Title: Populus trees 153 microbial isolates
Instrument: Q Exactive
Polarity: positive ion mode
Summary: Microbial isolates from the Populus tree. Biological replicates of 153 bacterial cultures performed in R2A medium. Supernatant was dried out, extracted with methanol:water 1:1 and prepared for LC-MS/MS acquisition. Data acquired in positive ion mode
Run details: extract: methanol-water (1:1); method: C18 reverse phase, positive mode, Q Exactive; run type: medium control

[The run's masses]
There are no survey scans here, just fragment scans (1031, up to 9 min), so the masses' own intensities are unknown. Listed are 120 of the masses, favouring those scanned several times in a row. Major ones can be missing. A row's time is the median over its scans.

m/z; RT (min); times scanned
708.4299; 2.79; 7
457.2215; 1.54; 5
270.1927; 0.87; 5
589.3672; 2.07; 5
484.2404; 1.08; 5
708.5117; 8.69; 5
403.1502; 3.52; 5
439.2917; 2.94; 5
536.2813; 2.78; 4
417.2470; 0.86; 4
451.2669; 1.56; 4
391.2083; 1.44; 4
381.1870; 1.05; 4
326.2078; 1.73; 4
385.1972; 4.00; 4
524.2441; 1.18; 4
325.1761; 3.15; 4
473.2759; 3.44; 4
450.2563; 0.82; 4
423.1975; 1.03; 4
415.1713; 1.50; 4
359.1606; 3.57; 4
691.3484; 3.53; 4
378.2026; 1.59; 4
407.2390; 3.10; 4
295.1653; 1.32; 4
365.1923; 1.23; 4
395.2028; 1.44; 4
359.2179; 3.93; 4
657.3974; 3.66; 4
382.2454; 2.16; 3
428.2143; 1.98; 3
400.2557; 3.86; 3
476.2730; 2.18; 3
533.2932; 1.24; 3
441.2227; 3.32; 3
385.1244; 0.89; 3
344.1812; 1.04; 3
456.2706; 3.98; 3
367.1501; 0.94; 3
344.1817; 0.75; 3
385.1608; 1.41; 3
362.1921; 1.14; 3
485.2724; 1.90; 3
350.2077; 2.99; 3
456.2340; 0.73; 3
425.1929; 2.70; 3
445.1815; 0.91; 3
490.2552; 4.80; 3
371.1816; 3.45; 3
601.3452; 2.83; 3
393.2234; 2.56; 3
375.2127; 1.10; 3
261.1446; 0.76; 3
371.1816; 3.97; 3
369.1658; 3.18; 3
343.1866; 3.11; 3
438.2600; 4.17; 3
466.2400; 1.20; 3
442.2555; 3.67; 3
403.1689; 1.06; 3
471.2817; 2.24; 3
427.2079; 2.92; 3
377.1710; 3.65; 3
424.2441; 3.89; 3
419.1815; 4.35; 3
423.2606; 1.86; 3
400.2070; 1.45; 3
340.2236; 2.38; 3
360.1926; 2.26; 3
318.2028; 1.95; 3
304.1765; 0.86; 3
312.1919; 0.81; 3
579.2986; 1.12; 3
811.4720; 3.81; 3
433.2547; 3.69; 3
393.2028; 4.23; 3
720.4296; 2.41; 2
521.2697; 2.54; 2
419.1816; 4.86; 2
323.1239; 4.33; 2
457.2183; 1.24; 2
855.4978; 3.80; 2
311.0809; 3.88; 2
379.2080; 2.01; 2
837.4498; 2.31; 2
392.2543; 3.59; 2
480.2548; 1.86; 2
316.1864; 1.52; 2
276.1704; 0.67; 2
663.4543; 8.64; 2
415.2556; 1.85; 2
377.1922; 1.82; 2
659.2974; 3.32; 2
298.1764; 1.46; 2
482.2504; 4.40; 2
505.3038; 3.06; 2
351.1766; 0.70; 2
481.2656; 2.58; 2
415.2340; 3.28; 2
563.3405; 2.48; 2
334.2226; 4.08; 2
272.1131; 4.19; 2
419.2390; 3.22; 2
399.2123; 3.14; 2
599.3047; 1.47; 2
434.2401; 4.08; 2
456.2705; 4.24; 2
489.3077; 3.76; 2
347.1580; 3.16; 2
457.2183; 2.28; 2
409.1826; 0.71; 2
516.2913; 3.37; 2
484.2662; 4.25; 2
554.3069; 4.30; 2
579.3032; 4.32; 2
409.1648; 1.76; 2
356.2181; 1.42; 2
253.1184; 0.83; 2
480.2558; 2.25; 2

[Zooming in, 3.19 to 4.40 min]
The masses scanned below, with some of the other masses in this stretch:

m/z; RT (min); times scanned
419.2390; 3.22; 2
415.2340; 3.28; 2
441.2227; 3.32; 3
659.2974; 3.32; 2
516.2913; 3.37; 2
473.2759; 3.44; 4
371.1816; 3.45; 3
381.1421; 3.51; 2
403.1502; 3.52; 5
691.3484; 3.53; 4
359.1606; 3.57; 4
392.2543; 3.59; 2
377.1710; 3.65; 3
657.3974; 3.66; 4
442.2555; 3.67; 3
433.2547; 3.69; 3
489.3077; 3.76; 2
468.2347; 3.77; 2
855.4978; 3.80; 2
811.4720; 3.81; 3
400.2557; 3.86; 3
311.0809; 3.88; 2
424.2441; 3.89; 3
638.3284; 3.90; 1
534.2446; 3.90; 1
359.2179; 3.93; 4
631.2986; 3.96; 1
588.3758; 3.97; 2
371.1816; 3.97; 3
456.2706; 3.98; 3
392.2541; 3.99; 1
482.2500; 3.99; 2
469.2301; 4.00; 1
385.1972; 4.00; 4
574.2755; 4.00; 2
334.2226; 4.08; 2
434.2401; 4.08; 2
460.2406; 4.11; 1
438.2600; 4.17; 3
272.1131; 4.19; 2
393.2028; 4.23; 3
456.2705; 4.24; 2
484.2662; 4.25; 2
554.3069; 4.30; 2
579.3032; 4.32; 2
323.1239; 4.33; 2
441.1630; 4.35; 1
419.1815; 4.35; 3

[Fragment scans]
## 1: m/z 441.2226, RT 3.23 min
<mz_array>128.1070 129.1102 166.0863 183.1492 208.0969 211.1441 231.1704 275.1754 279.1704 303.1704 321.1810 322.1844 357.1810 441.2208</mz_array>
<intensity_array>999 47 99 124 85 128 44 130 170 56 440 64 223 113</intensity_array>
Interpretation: Ion C21H33N2O8+, likely [M+H]+ of C21H32N2O8; structure open.
Peak assignments: 128.1070: C7H14NO+ | 166.0863: C9H12NO2+ | 183.1492: C10H19N2O+ | 208.0969: C11H14NO3+ | 211.1441: C11H19N2O2+ | 231.1704: C11H23N2O3+ | 275.1754: C16H23N2O2+ loss of C5H10O6 | 279.1704: C15H23N2O3+ loss of C6H10O5 | 303.1704: C17H23N2O3+ loss of C4H10O5 | 321.1810: C17H25N2O4+ loss of C4H8O4 | 357.1810: C20H25N2O4+ | 441.2208: precursor
Possible structures for C21H32N2O8 [M+H]+ (probability): CC(C)CC(NC1OC(CO)C(O)C(O)C1O)C(=O)NC(Cc1ccccc1)C(=O)O (in silico): 11% | something else: 89%

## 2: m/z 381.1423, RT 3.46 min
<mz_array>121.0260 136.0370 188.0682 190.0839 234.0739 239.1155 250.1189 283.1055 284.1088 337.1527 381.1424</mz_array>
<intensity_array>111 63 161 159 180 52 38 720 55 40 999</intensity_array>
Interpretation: Ion C19H22N2NaO5+, likely [M+Na]+ of C19H22N2O5; structure open. Likely class: Carboxylic acids and derivatives.
Peak assignments: 121.0260: C5H6NaO2+ | 136.0370: C5H7NNaO2+ | 188.0682: C9H11NNaO2+ loss of C10H11NO3 | 190.0839: C9H13NNaO2+ loss of C10H9NO3 | 234.0739: C10H13NNaO4+ loss of C9H9NO | 239.1155: C13H16N2NaO+ loss of C6H6O4 | 283.1055: C14H16N2NaO3+ loss of C5H6O2 | 337.1527: C18H22N2NaO3+ loss of CO2 | 381.1424: precursor

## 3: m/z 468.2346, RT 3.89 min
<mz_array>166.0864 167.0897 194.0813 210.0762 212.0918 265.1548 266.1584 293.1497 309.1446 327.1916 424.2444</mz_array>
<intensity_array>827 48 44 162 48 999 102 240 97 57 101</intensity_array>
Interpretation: Losses from the precursor: CO2 to 424.2444, C8H13NO5 to 265.1548. Formula candidates: C22H34N3O8+ 0.48.

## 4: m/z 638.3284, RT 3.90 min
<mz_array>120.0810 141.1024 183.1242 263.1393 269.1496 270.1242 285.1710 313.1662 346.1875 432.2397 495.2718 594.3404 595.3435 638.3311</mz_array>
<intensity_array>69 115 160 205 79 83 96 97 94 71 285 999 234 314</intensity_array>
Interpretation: Tentative composition C32H44N7O7+.
Peak assignments: 141.1024: C7H13N2O+ | 183.1242: C8H15N4O+ | 263.1393: C14H19N2O3+ | 269.1496: C13H21N2O4+ | 270.1242: C15H16N3O2+ | 313.1662: C17H21N4O2+ | 495.2718: C26H35N6O4+ loss of C6H9NO3 | 594.3404: C31H44N7O5+ loss of CO2 | 638.3311: precursor

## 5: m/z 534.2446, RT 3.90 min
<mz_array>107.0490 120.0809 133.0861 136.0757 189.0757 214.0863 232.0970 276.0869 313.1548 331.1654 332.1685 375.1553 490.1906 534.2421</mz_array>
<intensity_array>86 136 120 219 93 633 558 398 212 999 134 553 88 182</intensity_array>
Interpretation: Losses from the precursor: C8H13NO5 to 331.1654. Fragments with one fitting formula: 136.0757 C8H10NO+, 133.0861 C6H13O3+, 107.0490 C7H7O+. Possible markers: 136.0757 (tyrosine immonium). Formula candidates: C26H36N3O9+ 0.30.

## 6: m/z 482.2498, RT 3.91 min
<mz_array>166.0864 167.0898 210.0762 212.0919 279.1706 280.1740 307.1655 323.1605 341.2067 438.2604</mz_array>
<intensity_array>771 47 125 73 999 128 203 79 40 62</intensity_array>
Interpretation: Losses from the precursor: C8H13NO5 to 279.1706. Formula candidates: C23H36N3O8+ 0.29.

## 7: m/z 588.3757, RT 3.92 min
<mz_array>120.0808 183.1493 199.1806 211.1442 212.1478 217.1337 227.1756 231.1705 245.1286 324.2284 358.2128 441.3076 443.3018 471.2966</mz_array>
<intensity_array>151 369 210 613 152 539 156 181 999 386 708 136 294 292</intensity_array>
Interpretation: Ion C31H50N5O6+, likely [M+H]+ of C31H49N5O6; structure open.
Peak assignments: 183.1493: C10H19N2O+ | 199.1806: C11H23N2O+ | 211.1442: C11H19N2O2+ | 217.1337: C13H17N2O+ | 227.1756: C12H23N2O2+ | 231.1705: C11H23N2O3+ | 245.1286: C14H17N2O2+ | 324.2284: C17H30N3O3+ | 358.2128: C20H28N3O3+ | 441.3076: C22H41N4O5+ loss of C9H9NO | 443.3018: C25H39N4O3+ loss of C6H11NO3 | 471.2966: C26H39N4O4+ loss of C5H11NO2
Possible structures for C31H49N5O6 [M+H]+ (probability): CCC(C)C(NC(=O)C(NC(=O)C1CCCN1C(=O)C(N)Cc1ccccc1)C(C)CC)C(=O)NC(C(=O)O)C(C)C: 15% | CCC(C)C(NC(=O)C1CCCN1C(=O)C(N)Cc1ccccc1)C(=O)NC(CC(C)C)C(=O)NC(C(=O)O)C(C)C: 4% | something else: 81%

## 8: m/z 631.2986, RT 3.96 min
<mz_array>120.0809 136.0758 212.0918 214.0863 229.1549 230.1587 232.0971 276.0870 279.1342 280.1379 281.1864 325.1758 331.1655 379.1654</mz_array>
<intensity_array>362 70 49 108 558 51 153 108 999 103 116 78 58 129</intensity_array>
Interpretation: Fragments with one fitting formula: 136.0758 C8H10NO+.

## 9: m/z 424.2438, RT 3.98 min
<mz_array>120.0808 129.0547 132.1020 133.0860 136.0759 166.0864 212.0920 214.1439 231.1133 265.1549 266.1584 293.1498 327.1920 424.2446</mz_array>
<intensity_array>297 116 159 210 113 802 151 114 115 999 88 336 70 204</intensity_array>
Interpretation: Ion C21H34N3O6+, likely [M+H]+ of C21H33N3O6; structure open.
Peak assignments: 129.0547: C6H9O3+ | 132.1020: C6H14NO2+ | 136.0759: C8H10NO+ | 166.0864: C9H12NO2+ | 212.0920: C10H14NO4+ | 214.1439: C11H20NO3+ | 231.1133: C13H15N2O2+ loss of C8H19NO4 | 265.1549: C14H21N2O3+ loss of C7H13NO3 | 293.1498: C15H21N2O4+ loss of C6H13NO2 | 327.1920: C16H27N2O5+ loss of C5H7NO | 424.2446: precursor

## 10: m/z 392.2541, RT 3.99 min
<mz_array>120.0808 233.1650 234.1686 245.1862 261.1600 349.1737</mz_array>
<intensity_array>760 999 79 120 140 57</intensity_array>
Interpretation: [M+H]+ of C21H33N3O4; a weak lead is Phe-Leu-Leu, CC(C)CC(NC(=O)C(CC(C)C)NC(=O)C(N)Cc1ccccc1)C(=O)O or something close to it.
Peak assignments: 233.1650: C14H21N2O+ loss of C7H13NO3 | 245.1862: C12H25N2O3+ loss of C9H9NO | 261.1600: C15H21N2O2+ loss of C6H13NO2
Possible structures for C21H33N3O4 [M+H]+ (probability): Phe-Leu-Leu, CC(C)CC(NC(=O)C(CC(C)C)NC(=O)C(N)Cc1ccccc1)C(=O)O: 34% | Phe-Leu-Ile, CCC(C)C(NC(=O)C(CC(C)C)NC(=O)C(N)Cc1ccccc1)C(=O)O: 14% | Phe-Ile-Leu, CCC(C)C(NC(=O)C(N)Cc1ccccc1)C(=O)NC(CC(C)C)C(=O)O: 8% | Phe-Ile-Ile, CCC(C)C(NC(=O)C(NC(=O)C(N)Cc1ccccc1)C(C)CC)C(=O)O: 5% | something else: 39%

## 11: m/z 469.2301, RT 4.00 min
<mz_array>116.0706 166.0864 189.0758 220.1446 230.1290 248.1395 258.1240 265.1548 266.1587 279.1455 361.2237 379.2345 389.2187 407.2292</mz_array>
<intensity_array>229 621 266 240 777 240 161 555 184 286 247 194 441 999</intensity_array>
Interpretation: Fragments with one fitting formula: 116.0706 C5H10NO2+. Formula candidates: C21H33N4O8+ 0.48.

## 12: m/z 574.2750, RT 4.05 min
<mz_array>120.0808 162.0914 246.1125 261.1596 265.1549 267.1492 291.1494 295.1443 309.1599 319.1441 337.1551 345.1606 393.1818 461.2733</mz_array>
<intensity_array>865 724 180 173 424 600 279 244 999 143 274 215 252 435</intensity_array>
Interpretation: Ion C29H40N3O9+, likely [M+H]+ of C29H39N3O9; structure open.
Peak assignments: 162.0914: C10H12NO+ | 246.1125: C14H16NO3+ | 261.1596: C15H21N2O2+ | 265.1549: C14H21N2O3+ | 267.1492: C17H19N2O+ | 291.1494: C19H19N2O+ | 295.1443: C18H19N2O2+ | 309.1599: C19H21N2O2+ | 319.1441: C20H19N2O2+ | 337.1551: C20H21N2O3+ | 393.1818: C23H25N2O4+ loss of C6H15NO5

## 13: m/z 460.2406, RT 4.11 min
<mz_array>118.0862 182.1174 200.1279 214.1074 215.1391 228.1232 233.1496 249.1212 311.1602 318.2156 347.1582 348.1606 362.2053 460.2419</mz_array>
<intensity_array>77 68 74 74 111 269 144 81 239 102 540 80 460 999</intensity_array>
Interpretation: Fragments with one fitting formula: 118.0862 C5H12NO2+.

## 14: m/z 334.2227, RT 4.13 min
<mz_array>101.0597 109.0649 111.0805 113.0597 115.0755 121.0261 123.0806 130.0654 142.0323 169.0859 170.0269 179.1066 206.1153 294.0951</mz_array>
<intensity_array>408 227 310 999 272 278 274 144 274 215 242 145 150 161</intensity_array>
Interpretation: Ion C16H32NO6+, likely [M+NH4]+ of C16H28O6; structure open. A better scan would help confirm this.
Peak assignments: 101.0597: C5H9O2+ | 109.0649: C7H9O+ | 111.0805: C7H11O+ | 113.0597: C6H9O2+ | 115.0755: C6H11O2+ | 123.0806: C8H11O+ | 169.0859: C9H13O3+ | 179.1066: C11H15O2+

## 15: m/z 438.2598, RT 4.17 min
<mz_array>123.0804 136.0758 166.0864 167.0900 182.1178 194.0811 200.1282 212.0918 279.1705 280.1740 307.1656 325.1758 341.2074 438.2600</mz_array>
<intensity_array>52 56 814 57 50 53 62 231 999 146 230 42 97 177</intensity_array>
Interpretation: Ion C22H36N3O6+, likely [M+H]+ of C22H35N3O6; structure open.
Peak assignments: 123.0804: C8H11O+ | 136.0758: C8H10NO+ | 166.0864: C9H12NO2+ | 182.1178: C10H16NO2+ | 194.0811: C10H12NO3+ | 200.1282: C10H18NO3+ | 212.0918: C10H14NO4+ | 279.1705: C15H23N2O3+ loss of C7H13NO3 | 307.1656: C16H23N2O4+ loss of C6H13NO2 | 325.1758: C16H25N2O5+ loss of C6H11NO | 341.2074: C17H29N2O5+ loss of C5H7NO | 438.2600: precursor

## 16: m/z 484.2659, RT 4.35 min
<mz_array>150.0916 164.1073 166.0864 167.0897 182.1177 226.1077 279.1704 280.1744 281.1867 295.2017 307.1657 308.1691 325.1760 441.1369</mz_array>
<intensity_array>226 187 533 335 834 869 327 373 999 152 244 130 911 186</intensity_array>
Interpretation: Losses from the precursor: C8H13NO5 to 281.1867. Fragments with one fitting formula: 164.1073 C10H14NO+, 150.0916 C9H12NO+. Formula candidates: C23H38N3O8+ 0.26.

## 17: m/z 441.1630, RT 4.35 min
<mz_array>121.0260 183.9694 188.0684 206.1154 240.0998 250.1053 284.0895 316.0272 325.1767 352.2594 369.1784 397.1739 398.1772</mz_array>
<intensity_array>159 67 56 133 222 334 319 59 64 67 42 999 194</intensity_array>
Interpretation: Tentative composition C21H26N2NaO7+.
Peak assignments: 121.0260: C5H6NaO2+ | 188.0684: C9H11NNaO2+ | 206.1154: C10H17NNaO2+ | 240.0998: C13H15NNaO2+ | 250.1053: C11H17NNaO4+ loss of C10H9NO3 | 284.0895: C14H15NNaO4+ loss of C7H11NO3 | 369.1784: C19H26N2NaO4+ loss of C2O3 | 397.1739: C20H26N2NaO5+ loss of CO2

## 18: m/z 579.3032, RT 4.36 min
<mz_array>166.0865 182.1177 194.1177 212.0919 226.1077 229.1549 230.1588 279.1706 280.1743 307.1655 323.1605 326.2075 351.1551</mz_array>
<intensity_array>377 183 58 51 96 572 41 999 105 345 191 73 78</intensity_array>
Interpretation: Tentative composition C28H43N4O9+. A better scan would help confirm this.
Peak assignments: 166.0865: C9H12NO2+ | 182.1177: C10H16NO2+ | 194.1177: C11H16NO2+ | 212.0919: C10H14NO4+ | 226.1077: C11H16NO4+ | 229.1549: C11H21N2O3+ | 279.1706: C15H23N2O3+ | 307.1655: C16H23N2O4+ | 323.1605: C16H23N2O5+ | 326.2075: C16H28N3O4+ | 351.1551: C17H23N2O6+

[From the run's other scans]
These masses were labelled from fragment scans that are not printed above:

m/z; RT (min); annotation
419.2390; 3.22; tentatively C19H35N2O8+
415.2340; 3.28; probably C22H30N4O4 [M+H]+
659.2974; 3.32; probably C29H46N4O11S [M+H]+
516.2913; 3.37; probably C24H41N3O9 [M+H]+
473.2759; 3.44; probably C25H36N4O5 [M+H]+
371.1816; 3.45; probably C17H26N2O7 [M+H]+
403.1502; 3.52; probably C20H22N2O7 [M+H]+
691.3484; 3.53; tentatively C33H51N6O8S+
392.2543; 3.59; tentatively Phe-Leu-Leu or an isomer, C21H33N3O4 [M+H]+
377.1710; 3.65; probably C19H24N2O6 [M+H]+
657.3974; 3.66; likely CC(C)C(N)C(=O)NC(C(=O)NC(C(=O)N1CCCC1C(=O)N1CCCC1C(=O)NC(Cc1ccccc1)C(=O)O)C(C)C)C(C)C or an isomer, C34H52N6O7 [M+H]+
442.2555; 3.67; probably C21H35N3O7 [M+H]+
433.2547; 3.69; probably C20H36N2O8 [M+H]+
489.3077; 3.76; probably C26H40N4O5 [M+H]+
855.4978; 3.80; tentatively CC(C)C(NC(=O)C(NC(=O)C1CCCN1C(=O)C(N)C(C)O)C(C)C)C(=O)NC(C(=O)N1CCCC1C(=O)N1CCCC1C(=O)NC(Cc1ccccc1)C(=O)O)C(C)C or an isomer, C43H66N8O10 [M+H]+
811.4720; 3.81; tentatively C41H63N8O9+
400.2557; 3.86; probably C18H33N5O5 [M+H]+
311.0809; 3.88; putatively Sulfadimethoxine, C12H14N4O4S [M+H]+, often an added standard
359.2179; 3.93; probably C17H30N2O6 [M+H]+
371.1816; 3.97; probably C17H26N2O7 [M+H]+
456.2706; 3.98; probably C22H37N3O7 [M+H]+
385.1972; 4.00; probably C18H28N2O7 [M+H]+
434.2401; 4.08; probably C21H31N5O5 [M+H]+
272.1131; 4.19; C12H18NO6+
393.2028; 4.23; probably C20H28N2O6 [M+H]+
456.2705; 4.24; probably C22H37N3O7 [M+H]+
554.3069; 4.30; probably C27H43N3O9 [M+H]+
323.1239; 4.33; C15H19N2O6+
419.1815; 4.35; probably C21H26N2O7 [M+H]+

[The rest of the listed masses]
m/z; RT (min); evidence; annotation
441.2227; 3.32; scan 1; probably C21H32N2O8 [M+H]+
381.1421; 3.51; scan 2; probably C19H22N2O5 [M+Na]+
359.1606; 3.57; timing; probably [M+H]+ of the molecule that gives 381.1421 (C19H22N2O5)
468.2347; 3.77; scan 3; unknown
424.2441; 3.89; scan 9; probably C21H33N3O6 [M+H]+
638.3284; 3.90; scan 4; tentatively C32H44N7O7+
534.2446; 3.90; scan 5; unknown
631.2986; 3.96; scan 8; unknown
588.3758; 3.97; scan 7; probably C31H49N5O6 [M+H]+
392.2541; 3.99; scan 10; tentatively Phe-Leu-Leu or an isomer, C21H33N3O4 [M+H]+
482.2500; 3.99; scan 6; unknown
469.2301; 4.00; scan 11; unknown
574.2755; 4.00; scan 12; probably C29H39N3O9 [M+H]+
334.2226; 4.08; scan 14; probably C16H28O6 [M+NH4]+
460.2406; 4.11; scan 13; unknown
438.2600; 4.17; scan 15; probably C22H35N3O6 [M+H]+
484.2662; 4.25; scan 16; unknown
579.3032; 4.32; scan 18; tentatively C28H43N4O9+
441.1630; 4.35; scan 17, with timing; probably [M+Na]+ of the molecule that gives 419.1815 (C21H26N2O7)

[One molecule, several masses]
- At 3.51 min, 2 masses probably come from one molecule, C19H22N2O5: 381.1421 [M+Na]+ and 359.1606 [M+H]+.
- At 4.35 min, 2 masses probably come from one molecule, C21H26N2O7: 419.1815 [M+H]+ and 441.1630 [M+Na]+.